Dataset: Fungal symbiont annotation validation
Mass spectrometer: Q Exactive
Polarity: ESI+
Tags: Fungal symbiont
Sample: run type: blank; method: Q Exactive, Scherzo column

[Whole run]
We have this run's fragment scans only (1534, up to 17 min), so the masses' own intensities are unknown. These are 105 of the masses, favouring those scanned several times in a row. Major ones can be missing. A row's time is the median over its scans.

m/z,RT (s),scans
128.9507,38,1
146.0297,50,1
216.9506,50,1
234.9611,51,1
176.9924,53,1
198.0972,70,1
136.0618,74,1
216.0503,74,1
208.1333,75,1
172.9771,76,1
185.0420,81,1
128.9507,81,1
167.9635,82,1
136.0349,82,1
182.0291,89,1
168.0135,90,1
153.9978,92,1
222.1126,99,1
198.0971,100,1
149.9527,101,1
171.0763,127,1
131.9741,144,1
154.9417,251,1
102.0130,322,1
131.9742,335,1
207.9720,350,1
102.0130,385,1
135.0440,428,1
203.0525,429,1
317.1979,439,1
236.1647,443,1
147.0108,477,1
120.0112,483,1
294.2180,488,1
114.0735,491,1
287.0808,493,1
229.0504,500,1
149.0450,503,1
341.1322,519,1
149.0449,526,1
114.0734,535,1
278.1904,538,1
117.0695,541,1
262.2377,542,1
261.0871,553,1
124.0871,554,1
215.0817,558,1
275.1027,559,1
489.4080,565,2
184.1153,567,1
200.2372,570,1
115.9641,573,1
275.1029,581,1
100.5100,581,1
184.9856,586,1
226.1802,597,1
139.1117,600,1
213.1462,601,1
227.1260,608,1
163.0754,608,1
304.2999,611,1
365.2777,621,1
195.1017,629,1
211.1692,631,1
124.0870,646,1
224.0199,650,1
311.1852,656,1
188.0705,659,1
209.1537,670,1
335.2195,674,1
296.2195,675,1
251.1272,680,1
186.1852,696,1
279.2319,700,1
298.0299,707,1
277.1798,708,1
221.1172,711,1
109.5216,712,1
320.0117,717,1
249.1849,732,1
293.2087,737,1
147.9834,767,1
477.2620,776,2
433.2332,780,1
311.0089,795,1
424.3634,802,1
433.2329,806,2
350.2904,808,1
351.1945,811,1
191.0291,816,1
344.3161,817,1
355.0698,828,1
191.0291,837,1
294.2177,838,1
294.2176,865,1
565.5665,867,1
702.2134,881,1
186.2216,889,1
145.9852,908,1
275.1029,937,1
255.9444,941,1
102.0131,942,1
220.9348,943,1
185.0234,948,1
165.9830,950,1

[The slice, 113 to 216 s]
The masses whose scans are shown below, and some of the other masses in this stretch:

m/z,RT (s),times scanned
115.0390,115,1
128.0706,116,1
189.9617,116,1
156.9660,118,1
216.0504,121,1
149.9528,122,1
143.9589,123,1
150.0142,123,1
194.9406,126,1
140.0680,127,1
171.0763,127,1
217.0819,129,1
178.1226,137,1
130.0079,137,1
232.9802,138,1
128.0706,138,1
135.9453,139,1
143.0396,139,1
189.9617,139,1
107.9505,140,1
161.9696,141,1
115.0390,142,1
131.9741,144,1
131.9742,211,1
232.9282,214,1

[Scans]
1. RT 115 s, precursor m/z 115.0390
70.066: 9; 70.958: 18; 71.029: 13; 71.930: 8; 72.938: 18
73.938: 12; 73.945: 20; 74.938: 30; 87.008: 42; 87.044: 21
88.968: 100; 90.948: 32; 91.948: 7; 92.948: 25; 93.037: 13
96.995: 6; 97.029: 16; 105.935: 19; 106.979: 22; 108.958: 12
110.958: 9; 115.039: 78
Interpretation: Ion C5H7O3+, likely [M+H]+ of C5H6O3; structure open. Some main peaks are unassigned, so the spectrum may be mixed.

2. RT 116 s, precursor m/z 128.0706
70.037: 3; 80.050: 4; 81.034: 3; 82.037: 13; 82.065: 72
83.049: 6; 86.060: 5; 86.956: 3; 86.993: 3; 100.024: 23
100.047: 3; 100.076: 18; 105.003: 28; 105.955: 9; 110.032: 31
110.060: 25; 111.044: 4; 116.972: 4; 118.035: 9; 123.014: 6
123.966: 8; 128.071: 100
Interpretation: Composition C6H10NO2+; not identified further.

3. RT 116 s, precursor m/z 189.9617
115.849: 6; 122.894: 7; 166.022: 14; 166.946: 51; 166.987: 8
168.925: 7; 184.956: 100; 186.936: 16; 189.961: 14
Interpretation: Reads as inorganic or metal-containing ion.

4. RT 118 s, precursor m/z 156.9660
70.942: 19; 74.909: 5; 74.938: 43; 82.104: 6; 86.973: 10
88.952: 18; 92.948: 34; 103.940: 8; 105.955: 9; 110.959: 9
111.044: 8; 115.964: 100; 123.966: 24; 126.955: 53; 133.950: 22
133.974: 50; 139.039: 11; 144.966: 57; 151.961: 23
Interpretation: Reads as inorganic or metal-containing ion.

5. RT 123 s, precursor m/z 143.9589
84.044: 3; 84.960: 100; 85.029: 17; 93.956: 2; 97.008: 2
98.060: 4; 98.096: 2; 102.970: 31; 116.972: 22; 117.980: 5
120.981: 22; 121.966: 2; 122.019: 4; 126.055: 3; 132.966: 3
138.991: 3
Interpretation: Reads as inorganic or metal-containing ion. This scan alone may not settle the call.

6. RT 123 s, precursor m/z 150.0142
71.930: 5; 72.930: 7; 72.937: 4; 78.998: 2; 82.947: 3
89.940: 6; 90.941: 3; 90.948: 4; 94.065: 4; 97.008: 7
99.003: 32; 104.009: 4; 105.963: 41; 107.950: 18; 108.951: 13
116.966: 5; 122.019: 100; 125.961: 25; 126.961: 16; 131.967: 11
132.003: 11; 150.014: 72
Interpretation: Reads as inorganic or metal-containing ion.

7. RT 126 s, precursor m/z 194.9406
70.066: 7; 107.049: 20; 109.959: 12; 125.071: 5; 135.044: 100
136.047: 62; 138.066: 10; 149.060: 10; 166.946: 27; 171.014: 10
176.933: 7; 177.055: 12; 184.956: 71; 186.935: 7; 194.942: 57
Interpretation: Losses from the precursor: CO to 166.946. Formula: undetermined. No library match.

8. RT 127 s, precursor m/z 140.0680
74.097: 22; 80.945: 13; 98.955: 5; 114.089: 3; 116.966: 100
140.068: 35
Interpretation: Reads as inorganic or metal-containing ion.

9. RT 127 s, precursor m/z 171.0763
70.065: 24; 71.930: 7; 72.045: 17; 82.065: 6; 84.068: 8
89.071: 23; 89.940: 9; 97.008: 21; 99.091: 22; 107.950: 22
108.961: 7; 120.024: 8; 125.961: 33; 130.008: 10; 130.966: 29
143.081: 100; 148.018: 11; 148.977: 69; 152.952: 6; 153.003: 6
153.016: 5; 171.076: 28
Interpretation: Tentative composition C7H11N2O3+.

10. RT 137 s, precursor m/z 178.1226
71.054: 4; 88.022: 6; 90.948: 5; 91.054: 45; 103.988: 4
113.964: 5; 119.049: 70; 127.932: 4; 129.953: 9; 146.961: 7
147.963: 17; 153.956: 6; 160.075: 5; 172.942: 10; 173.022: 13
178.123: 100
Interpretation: Tentative composition C11H16NO+. This spectrum alone may not be enough to confirm it.
Peaks: 91.054 C7H7+ (C4H9NO lost); 119.049 C8H7O+ (C3H9N lost); 178.123 C11H16NO+ precursor

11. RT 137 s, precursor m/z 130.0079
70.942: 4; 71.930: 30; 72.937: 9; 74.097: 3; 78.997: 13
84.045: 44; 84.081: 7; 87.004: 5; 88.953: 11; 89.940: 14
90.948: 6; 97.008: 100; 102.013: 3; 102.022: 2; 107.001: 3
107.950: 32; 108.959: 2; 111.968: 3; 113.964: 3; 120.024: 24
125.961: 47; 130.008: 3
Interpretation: Formula: undetermined. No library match.

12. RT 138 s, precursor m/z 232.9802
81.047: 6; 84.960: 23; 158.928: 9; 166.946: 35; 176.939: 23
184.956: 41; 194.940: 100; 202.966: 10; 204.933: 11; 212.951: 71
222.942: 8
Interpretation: Reads as inorganic or metal-containing ion.

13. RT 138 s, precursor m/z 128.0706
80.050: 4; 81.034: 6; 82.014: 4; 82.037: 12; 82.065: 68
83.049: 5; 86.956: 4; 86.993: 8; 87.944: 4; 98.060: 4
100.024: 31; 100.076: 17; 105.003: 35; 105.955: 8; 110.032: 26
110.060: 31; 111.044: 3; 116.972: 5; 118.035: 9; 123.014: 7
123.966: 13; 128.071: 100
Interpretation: Composition C6H10NO2+; not identified further.

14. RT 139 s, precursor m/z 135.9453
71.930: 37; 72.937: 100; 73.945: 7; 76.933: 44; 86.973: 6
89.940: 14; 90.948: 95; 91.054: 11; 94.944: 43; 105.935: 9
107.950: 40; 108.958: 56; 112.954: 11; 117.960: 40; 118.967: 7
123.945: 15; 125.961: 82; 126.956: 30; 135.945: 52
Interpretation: Reads as inorganic or metal-containing ion.

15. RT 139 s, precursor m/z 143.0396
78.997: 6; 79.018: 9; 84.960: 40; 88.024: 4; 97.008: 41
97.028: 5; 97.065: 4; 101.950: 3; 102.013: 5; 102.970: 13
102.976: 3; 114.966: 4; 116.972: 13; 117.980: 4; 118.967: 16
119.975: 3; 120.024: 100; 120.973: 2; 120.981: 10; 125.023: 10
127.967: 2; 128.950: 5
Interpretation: Formula: undetermined. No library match.

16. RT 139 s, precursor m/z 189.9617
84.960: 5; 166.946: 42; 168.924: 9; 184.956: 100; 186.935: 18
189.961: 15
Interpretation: Reads as inorganic or metal-containing ion.

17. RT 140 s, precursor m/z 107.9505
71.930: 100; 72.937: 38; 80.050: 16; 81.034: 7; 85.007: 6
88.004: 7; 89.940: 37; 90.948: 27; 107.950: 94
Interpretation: Reads as inorganic or metal-containing ion.

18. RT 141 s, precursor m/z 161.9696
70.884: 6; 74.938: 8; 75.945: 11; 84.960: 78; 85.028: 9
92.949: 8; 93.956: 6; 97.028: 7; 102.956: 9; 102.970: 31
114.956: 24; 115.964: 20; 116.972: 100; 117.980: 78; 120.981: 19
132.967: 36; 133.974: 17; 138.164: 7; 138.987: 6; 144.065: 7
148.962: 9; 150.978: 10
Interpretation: Reads as inorganic or metal-containing ion.

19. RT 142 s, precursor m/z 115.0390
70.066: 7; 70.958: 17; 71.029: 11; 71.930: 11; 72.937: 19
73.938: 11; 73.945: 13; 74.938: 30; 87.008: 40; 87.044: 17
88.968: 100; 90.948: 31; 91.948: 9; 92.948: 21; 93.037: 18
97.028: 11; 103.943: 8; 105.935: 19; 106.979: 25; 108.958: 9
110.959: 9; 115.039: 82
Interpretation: Ion C5H7O3+, likely [M+H]+ of C5H6O3; structure open. Some main peaks are unassigned, so the spectrum may be mixed.

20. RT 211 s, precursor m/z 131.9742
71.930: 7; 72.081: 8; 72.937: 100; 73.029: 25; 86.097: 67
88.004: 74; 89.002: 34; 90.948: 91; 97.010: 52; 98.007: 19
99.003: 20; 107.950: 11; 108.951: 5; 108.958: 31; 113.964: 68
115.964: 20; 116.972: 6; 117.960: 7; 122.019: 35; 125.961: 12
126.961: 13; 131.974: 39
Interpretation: Reads as iron adduct ion (FeC2H6NO2+).

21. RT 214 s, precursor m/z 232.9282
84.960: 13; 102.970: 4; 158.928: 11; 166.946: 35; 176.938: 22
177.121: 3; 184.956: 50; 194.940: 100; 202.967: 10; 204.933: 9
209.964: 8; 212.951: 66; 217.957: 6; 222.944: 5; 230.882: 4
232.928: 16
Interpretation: Reads as inorganic or metal-containing ion.

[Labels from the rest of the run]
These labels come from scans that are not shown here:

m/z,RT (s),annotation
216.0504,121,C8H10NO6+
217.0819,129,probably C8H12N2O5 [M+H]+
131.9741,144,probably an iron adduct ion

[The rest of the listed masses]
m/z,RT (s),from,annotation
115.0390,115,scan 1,probably C5H6O3 [M+H]+ (the spectrum may be mixed)
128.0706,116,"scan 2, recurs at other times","probably C6H10NO2+ (perhaps background, or a peak's tail)"
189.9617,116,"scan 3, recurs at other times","probably an inorganic or metal-containing ion (perhaps background, or a peak's tail)"
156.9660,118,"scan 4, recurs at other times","probably an inorganic or metal-containing ion (perhaps background, or a peak's tail)"
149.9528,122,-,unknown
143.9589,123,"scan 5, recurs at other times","probably an inorganic or metal-containing ion (perhaps background, or a peak's tail)"
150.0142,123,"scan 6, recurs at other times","probably an inorganic or metal-containing ion (perhaps background, or a peak's tail)"
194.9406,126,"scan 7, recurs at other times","unknown (perhaps background, or a peak's tail)"
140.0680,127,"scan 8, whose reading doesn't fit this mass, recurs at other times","unknown (perhaps background, or a peak's tail)"
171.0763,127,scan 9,tentatively C7H11N2O3+
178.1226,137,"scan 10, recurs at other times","tentatively C11H16NO+ (perhaps background, or a peak's tail)"
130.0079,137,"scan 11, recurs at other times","unknown (perhaps background, or a peak's tail)"
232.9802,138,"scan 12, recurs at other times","probably an inorganic or metal-containing ion (perhaps background, or a peak's tail)"
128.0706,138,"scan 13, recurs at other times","probably C6H10NO2+ (perhaps background, or a peak's tail)"
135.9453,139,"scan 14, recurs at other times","probably an inorganic or metal-containing ion (perhaps background, or a peak's tail)"
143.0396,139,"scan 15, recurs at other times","unknown (perhaps background, or a peak's tail)"
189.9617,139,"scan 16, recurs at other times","probably an inorganic or metal-containing ion (perhaps background, or a peak's tail)"
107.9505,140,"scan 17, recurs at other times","probably an inorganic or metal-containing ion (perhaps background, or a peak's tail)"
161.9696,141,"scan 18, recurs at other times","probably an inorganic or metal-containing ion (perhaps background, or a peak's tail)"
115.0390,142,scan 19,probably C5H6O3 [M+H]+ (the spectrum may be mixed)
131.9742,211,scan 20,probably an iron adduct ion
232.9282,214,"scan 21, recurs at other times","probably an inorganic or metal-containing ion (perhaps background, or a peak's tail)"